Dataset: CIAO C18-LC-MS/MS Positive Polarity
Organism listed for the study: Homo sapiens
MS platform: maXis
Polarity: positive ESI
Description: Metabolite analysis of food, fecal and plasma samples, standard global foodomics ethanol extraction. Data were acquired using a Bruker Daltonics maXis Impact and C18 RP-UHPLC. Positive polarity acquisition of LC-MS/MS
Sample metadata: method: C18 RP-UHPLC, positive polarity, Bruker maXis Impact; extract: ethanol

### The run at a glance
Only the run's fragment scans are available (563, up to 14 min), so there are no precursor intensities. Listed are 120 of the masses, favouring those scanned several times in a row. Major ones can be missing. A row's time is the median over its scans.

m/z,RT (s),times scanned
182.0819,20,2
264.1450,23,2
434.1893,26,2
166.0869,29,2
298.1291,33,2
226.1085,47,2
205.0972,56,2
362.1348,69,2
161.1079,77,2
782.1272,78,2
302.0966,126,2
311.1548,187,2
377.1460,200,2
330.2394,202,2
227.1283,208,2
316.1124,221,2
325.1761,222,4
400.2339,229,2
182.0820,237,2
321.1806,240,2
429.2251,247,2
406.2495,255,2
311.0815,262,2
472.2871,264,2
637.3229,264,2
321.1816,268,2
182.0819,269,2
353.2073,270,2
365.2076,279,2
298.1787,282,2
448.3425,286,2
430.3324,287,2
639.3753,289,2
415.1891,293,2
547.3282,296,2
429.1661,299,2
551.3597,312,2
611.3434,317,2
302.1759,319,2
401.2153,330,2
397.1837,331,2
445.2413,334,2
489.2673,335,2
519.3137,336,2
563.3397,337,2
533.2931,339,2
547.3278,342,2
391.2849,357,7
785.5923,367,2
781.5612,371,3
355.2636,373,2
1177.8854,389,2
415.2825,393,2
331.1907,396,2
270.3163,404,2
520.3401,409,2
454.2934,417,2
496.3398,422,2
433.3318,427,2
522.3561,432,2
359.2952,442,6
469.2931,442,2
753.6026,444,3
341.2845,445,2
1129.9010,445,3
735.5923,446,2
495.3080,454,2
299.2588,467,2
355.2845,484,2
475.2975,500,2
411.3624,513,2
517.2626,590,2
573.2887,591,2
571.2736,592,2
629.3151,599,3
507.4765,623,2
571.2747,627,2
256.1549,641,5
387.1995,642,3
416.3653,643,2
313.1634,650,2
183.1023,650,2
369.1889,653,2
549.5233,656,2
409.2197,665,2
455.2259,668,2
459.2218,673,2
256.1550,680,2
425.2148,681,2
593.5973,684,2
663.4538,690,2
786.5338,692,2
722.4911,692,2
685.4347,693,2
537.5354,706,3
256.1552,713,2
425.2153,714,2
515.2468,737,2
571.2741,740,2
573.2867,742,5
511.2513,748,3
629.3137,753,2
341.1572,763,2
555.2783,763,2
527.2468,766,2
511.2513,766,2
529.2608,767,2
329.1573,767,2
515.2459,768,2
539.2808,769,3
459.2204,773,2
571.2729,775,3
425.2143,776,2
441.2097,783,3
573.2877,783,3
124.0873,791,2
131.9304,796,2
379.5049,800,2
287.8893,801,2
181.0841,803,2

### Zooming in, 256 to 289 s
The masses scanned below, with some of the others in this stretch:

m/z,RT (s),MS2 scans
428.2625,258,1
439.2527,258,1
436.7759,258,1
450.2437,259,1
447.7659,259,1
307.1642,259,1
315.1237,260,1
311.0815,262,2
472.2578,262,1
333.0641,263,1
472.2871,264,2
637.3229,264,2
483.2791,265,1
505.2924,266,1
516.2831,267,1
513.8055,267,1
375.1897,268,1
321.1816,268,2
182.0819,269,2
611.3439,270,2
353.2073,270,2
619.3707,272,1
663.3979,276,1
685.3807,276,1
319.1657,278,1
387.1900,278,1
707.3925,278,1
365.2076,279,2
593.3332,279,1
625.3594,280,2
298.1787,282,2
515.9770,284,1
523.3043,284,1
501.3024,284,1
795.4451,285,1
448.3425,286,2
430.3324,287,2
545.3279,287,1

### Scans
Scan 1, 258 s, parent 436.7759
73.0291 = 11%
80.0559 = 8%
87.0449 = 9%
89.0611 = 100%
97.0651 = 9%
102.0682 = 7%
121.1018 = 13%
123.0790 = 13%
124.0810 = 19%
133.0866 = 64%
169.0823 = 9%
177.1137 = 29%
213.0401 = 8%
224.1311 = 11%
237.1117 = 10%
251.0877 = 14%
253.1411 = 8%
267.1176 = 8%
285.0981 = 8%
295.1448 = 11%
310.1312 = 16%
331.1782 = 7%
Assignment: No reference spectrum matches. No formula scored well. Low-mass fragments fit 89.0611 C4H9O2+, 87.0449 C4H7O2+, 73.0291 C3H5O2+.

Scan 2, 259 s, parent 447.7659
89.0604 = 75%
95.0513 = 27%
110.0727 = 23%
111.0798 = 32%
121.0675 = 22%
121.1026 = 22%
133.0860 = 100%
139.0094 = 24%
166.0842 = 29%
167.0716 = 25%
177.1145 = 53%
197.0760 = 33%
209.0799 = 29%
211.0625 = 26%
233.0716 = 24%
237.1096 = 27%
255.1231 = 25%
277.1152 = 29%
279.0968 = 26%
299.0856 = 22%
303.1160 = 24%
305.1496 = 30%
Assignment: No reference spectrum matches. No formula scored well. Low-mass fragments fit 89.0604 C4H9O2+.

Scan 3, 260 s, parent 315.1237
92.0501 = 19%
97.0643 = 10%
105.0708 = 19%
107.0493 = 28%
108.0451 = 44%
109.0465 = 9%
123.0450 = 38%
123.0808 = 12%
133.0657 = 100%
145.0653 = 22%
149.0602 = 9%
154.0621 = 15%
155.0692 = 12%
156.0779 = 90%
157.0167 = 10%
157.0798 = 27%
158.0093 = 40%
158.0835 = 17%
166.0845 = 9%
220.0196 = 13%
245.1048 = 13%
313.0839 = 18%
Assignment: Best ion formula, uncertain: C18H19O5+.
Peak assignments:
- 97.0643 C6H9O+
- 105.0708 C8H9+
- 107.0493 C7H7O+
- 133.0657 C9H9O+
- 145.0653 C10H9O+
- 149.0602 C9H9O2+
Candidates for C18H18O5 [M+H]+, with the chance of each:
- 6-Hydroxyenterolactone, O=C1OCC(Cc2cccc(O)c2)C1Cc1cc(O)ccc1O, p=8%
- 5-Hydroxyenterolactone, O=C1OCC(Cc2cccc(O)c2)C1Cc1cc(O)cc(O)c1, p=6%
- 7-Hydroxyenterolactone, O=C1OCC(Cc2cccc(O)c2)C1C(O)c1cccc(O)c1, p=6%
- 2'-Hydroxyenterolactone, O=C1OCC(Cc2cccc(O)c2O)C1Cc1cccc(O)c1, p=5%
- 4'-Hydroxyenterolactone, O=C1OCC(Cc2ccc(O)c(O)c2)C1Cc1cccc(O)c1, p=4%
- other, p=71%

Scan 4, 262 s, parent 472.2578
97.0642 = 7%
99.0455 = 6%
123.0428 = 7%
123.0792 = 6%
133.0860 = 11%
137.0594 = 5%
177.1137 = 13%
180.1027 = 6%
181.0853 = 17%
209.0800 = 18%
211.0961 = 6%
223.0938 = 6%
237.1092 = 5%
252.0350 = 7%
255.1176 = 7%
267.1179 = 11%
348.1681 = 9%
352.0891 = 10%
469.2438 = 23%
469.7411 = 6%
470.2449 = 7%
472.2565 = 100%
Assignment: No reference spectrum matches. No formula scored well. Low-mass fragments fit 99.0455 C5H7O2+.

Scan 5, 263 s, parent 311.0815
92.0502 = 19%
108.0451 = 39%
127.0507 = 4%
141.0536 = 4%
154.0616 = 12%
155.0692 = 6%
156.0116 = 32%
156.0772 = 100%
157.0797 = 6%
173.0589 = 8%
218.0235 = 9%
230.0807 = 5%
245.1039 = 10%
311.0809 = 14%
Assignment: Likely Sulfadimethoxine, COc1cc(NS(=O)(=O)c2ccc(N)cc2)nc(OC)n1 (C12H14N4O4S, [M+H]+). Likely class: Benzene and substituted derivatives.
Peak assignments:
- 92.0502 C6H6N+ (*c1ccc(N)cc1)
- 108.0451 C6H6NO+
- 127.0507 C5H7N2O2+
- 154.0616 C6H8N3O2+ (*Nc1cc(OC)nc(OC)n1)
- 156.0116 C6H6NO2S+ (*S(=O)(=O)c1ccc(N)cc1)
- 156.0772 C6H10N3O2+ (*Nc1cc(OC)nc(OC)n1)
- 218.0235 C6H8N3O4S+ (*S(=O)(=O)Nc1cc(OC)nc(OC)n1)
- 245.1039 C12H13N4O2+
- 311.0809 C12H15N4O4S+ (precursor)
Candidates for C12H14N4O4S [M+H]+, with the chance of each:
- Sulfadimethoxine, COc1cc(NS(=O)(=O)c2ccc(N)cc2)nc(OC)n1, p=79%
- sulphamoprine, COc1cc(OC)nc(NS(=O)(=O)c2ccc(N)cc2)n1, p=9%
- Sulfadoxine, COc1ncnc(NS(=O)(=O)c2ccc(N)cc2)c1OC, p=5%
- other, p=7%

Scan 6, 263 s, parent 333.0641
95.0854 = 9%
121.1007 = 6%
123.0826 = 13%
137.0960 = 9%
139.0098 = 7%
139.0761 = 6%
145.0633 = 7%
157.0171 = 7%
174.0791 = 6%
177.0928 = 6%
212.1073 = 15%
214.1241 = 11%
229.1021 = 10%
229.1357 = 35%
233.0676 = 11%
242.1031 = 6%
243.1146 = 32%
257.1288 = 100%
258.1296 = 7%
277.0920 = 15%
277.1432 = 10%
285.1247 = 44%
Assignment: Elutes with scan 5, and together they fit one molecule, C12H14N4O4S, as [M+H]+ there and [M+Na]+ here. So this ion is probably C12H14N4NaO4S+.

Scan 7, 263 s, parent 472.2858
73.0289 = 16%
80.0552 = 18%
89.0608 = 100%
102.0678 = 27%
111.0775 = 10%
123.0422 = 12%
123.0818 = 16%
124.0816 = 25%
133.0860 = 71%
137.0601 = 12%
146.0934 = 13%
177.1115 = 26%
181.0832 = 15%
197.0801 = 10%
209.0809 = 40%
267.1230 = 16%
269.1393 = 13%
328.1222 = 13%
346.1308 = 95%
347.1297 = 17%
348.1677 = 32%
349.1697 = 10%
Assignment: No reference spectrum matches. No formula scored well. Low-mass fragments fit 89.0608 C4H9O2+, 73.0289 C3H5O2+.

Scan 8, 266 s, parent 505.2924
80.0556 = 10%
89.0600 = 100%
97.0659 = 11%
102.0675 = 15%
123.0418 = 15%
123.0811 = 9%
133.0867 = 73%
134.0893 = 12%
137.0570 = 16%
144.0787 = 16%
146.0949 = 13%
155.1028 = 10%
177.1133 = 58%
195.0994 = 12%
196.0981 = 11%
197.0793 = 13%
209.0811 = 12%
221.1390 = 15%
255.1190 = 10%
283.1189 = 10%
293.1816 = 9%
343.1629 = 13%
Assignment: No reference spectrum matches. Formula candidates: C27H41N2O7+, score 0.11. Low-mass fragments fit 89.0600 C4H9O2+.

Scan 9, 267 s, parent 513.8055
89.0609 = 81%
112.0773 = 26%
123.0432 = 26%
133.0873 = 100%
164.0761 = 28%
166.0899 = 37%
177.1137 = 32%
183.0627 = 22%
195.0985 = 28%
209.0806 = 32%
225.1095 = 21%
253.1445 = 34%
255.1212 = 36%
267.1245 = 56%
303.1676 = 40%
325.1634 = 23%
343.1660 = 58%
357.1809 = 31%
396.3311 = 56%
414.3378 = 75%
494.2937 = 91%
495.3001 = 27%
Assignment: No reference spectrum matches. No formula scored well. Low-mass fragments fit 112.0773 C6H10NO+, 89.0609 C4H9O2+.

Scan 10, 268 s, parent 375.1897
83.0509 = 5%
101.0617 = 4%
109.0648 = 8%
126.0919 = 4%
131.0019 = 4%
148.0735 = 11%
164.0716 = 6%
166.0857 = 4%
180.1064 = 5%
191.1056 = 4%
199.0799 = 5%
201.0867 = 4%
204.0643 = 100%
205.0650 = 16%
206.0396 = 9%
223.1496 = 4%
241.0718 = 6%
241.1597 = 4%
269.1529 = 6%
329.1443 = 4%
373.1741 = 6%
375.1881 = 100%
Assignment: Best ion formula, uncertain: C18H28N2NaO5+. This ion alone may not settle the call.
Peak assignments:
- 83.0509 C5H7O+
- 109.0648 C7H9O+
- 148.0735 C7H11NNaO+
- 164.0716 C9H10NO2+
- 223.1496 C17H19+
- 241.1597 C17H21O+
- 375.1881 C18H28N2NaO5+ (precursor)

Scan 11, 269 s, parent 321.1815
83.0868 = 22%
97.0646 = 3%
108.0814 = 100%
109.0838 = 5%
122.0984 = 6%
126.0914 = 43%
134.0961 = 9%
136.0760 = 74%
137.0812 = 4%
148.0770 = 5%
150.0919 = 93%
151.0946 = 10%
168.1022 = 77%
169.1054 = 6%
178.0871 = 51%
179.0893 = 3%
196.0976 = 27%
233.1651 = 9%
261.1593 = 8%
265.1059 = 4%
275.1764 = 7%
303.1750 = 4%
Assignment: Likely formula C17H24N2O4 ([M+H]+, ion C17H25N2O4+).
Peak assignments:
- 83.0868 C6H11+
- 108.0814 C7H10N+
- 122.0984 C8H12N+
- 126.0914 C7H12NO+
- 134.0961 C9H12N+
- 136.0760 C8H10NO+
- 148.0770 C9H10NO+
- 150.0919 C9H12NO+
- 168.1022 C9H14NO2+
- 178.0871 C10H12NO2+
- 196.0976 C10H14NO3+
- 233.1651 C14H21N2O+
- 261.1593 C15H21N2O2+
- 275.1764 C16H23N2O2+

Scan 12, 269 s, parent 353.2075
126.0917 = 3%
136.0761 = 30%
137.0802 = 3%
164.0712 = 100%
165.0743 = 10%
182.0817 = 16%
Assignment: Best ion formula, uncertain: C18H29N2O5+.
Peak assignments:
- 136.0761 C8H10NO+
- 164.0712 C9H10NO2+
- 182.0817 C9H12NO3+

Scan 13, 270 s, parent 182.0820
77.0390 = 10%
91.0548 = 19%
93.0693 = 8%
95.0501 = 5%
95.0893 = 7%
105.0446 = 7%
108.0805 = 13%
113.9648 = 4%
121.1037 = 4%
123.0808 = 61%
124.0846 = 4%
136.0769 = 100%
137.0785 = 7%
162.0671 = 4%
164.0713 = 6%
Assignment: Ion formula C9H12NO3+; adduct and structure open.
Peak assignments:
- 77.0390 C6H5+
- 91.0548 C7H7+
- 93.0693 C7H9+
- 95.0501 C6H7O+
- 108.0805 C7H10N+
- 136.0769 C8H10NO+
- 164.0713 C9H10NO2+

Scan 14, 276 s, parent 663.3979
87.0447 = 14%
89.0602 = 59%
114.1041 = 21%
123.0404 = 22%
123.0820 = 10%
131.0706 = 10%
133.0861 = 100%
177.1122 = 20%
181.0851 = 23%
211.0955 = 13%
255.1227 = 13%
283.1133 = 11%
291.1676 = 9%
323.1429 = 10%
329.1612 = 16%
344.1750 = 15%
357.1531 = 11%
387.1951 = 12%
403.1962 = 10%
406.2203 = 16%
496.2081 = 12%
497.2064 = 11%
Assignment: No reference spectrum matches. No formula scored well. Low-mass fragments fit 89.0602 C4H9O2+, 87.0447 C4H7O2+.

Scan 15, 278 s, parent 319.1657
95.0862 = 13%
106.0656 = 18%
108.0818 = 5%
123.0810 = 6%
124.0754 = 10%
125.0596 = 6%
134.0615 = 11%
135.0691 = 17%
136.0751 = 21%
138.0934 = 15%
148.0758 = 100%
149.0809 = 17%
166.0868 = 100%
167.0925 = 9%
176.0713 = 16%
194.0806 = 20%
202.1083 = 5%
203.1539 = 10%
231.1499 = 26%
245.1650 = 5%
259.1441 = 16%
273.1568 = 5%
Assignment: Likely formula C17H22N2O4 ([M+H]+, ion C17H23N2O4+).
Peak assignments:
- 95.0862 C7H11+
- 106.0656 C7H8N+
- 108.0818 C7H10N+
- 124.0754 C7H10NO+
- 125.0596 C7H9O2+
- 134.0615 C8H8NO+
- 136.0751 C8H10NO+
- 138.0934 C8H12NO+
- 148.0758 C9H10NO+
- 166.0868 C9H12NO2+
- 176.0713 C10H10NO2+
- 194.0806 C10H12NO3+
- 202.1083 C9H16NO4+
- 203.1539 C13H19N2+
- 231.1499 C14H19N2O+
- 245.1650 C15H21N2O+
- 259.1441 C15H19N2O2+

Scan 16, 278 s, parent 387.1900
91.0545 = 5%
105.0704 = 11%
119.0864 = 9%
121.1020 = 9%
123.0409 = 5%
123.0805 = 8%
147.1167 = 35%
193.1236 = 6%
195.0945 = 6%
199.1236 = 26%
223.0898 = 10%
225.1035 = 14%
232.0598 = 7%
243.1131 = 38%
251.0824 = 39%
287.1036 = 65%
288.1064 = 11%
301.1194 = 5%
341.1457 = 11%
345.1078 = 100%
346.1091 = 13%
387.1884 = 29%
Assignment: Best ion formula, uncertain: C19H28N2NaO5+. This ion alone may not settle the call.

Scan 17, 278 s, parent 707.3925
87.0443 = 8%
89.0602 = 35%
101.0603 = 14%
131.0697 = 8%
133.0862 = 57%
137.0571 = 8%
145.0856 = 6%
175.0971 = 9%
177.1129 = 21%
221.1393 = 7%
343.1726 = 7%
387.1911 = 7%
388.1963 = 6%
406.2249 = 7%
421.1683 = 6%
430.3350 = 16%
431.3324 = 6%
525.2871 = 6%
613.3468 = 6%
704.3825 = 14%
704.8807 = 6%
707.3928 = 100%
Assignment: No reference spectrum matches. No formula scored well. Low-mass fragments fit 89.0602 C4H9O2+, 87.0443 C4H7O2+.

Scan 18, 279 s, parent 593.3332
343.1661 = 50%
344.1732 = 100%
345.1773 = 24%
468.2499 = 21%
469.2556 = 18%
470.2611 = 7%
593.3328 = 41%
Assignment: Likely formula C33H44N4O6 ([M+H]+, ion C33H45N4O6+). Likely class: Tetrapyrroles and derivatives.
Peak assignments:
- 343.1661 C19H23N2O4+
- 468.2499 C26H34N3O5+
- 593.3328 C33H45N4O6+ (precursor)
Candidates for C33H44N4O6 [M+H]+, with the chance of each:
- CCC1=C(C)C(Cc2[nH]c(C=C3N=C(CC4NC(=O)C(C)C4CC)C(C)=C3CCC(=O)O)c(CCC(=O)O)c2C)NC1=O (in silico), p=16%
- other, p=84%

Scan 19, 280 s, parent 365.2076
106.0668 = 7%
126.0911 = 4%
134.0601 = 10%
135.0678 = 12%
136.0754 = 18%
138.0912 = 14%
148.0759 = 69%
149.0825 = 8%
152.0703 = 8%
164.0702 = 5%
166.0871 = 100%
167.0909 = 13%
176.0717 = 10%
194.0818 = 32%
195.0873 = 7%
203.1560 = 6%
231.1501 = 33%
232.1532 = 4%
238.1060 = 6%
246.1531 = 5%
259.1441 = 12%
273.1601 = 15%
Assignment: Best ion formula, uncertain: C19H29N2O5+.
Peak assignments:
- 106.0668 C7H8N+
- 126.0911 C7H12NO+
- 134.0601 C8H8NO+
- 136.0754 C8H10NO+
- 138.0912 C8H12NO+
- 148.0759 C9H10NO+
- 149.0825 C6H13O4+
- 152.0703 C8H10NO2+
- 164.0702 C9H10NO2+
- 166.0871 C9H12NO2+
- 176.0717 C10H10NO2+
- 194.0818 C10H12NO3+
- 203.1560 C13H19N2+
- 231.1501 C14H19N2O+
- 238.1060 C12H16NO4+
- 259.1441 C15H19N2O2+
- 273.1601 C16H21N2O2+

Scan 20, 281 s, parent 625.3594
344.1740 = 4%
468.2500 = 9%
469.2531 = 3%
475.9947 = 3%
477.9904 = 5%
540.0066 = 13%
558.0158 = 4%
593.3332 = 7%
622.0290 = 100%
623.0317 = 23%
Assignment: Ion formula C34H49N4O7+; adduct and structure open. A better scan would help confirm this. Much of the strong signal is not assigned to this ion.

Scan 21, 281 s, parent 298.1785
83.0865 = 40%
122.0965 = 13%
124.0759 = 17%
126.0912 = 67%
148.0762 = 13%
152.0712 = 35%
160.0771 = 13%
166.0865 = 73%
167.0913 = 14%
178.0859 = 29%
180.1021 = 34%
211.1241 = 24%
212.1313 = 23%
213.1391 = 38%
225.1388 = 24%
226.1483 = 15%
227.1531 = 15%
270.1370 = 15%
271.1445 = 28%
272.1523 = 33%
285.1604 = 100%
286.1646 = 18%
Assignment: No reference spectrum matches. No formula scored well. Low-mass fragments fit 83.0865 C6H11+.

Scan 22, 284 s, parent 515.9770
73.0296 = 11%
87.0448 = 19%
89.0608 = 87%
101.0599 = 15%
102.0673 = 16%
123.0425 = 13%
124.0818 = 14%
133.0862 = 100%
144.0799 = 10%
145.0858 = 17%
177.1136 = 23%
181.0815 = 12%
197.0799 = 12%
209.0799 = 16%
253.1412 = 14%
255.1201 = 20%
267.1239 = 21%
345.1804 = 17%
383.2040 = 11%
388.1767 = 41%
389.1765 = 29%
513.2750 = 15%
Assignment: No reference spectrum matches. No formula scored well. Low-mass fragments fit 89.0608 C4H9O2+, 87.0448 C4H7O2+, 73.0296 C3H5O2+.

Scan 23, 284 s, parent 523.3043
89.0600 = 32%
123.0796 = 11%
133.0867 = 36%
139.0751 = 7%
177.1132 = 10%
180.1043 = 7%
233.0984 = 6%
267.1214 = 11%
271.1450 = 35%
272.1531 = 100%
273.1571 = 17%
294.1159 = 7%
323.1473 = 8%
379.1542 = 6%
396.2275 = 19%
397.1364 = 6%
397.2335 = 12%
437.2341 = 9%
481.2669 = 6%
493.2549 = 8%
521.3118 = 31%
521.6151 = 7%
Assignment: Likely formula C30H44O6 ([M+Na]+, ion C30H44NaO6+). This ion alone may not settle the call.
Peak assignments:
- 139.0751 C8H11O2+
- 379.1542 C21H24NaO5+
- 397.2335 C23H34NaO4+
- 493.2549 C28H38NaO6+

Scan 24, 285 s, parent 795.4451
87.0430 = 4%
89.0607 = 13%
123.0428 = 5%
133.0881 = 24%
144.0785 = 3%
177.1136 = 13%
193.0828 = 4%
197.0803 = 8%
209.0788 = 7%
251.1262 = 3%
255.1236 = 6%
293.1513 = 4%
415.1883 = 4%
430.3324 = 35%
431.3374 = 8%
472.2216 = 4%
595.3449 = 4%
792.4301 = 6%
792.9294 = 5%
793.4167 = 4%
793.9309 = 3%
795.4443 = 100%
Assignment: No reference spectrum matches. No formula scored well. Low-mass fragments fit 89.0607 C4H9O2+, 87.0430 C4H7O2+.

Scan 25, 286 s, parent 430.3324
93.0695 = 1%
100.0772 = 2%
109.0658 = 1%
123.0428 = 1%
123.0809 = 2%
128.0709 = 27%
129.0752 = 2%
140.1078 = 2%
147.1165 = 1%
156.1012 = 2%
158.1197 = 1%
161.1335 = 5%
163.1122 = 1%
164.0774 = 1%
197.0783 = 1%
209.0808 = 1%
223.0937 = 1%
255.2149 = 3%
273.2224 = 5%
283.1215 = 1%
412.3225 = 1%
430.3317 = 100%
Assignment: Likely formula C27H43NO3 ([M+H]+, ion C27H44NO3+). Likely class: Steroids and steroid derivatives.
Peak assignments:
- 93.0695 C7H9+
- 100.0772 C5H10NO+
- 109.0658 C7H9O+
- 128.0709 C6H10NO2+
- 140.1078 C8H14NO+
- 147.1165 C11H15+
- 156.1012 C8H14NO2+
- 161.1335 C12H17+
- 163.1122 C11H15O+
- 273.2224 C19H29O+
- 430.3317 C27H44NO3+ (precursor)

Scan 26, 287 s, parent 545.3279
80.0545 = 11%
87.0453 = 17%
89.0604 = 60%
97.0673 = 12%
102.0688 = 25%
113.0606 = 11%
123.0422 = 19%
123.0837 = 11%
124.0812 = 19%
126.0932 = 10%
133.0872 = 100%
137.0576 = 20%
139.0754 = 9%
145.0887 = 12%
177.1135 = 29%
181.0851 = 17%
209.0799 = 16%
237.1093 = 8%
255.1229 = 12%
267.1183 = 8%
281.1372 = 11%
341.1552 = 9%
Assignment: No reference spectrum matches. No formula scored well. Low-mass fragments fit 126.0932 C7H12NO+, 89.0604 C4H9O2+, 87.0453 C4H7O2+.

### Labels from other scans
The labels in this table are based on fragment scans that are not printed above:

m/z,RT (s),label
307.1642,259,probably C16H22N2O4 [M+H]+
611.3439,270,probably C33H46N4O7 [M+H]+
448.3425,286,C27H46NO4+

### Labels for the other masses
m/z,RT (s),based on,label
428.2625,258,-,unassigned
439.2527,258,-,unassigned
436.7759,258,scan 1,unassigned
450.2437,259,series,"likely an ethoxylated polymer, in a series 44.026 Da apart in neutral mass"
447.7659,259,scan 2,unassigned
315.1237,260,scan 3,tentatively C18H19O5+
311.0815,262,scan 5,"likely Sulfadimethoxine, C12H14N4O4S [M+H]+, often an added standard"
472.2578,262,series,"likely an ethoxylated polymer, in a series 44.026 Da apart in neutral mass"
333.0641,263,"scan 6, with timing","probably [M+Na]+ of the molecule that gives 311.0815 (likely Sulfadimethoxine), often an added standard"
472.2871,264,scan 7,unassigned
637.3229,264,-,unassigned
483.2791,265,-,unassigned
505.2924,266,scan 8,unassigned
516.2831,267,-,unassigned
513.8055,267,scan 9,unassigned
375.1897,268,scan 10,tentatively C18H28N2NaO5+
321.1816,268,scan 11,probably C17H24N2O4 [M+H]+
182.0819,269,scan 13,C9H12NO3+
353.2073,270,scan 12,tentatively C18H29N2O5+
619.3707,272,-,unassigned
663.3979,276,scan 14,unassigned
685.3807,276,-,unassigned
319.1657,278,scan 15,probably C17H22N2O4 [M+H]+
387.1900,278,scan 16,tentatively C19H28N2NaO5+
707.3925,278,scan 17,unassigned
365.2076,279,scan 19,tentatively C19H29N2O5+
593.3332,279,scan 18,probably C33H44N4O6 [M+H]+
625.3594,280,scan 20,probably C34H49N4O7+ (the spectrum may be mixed)
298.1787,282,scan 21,unassigned
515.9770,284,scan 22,unassigned
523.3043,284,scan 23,probably C30H44O6 [M+Na]+
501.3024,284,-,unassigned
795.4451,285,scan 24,unassigned
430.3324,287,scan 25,probably C27H43NO3 [M+H]+
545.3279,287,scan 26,unassigned

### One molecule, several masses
- At 262 s, 2 masses probably come from one molecule, likely Sulfadimethoxine (C12H14N4O4S), often an added standard: 311.0815 [M+H]+ and 333.0641 [M+Na]+.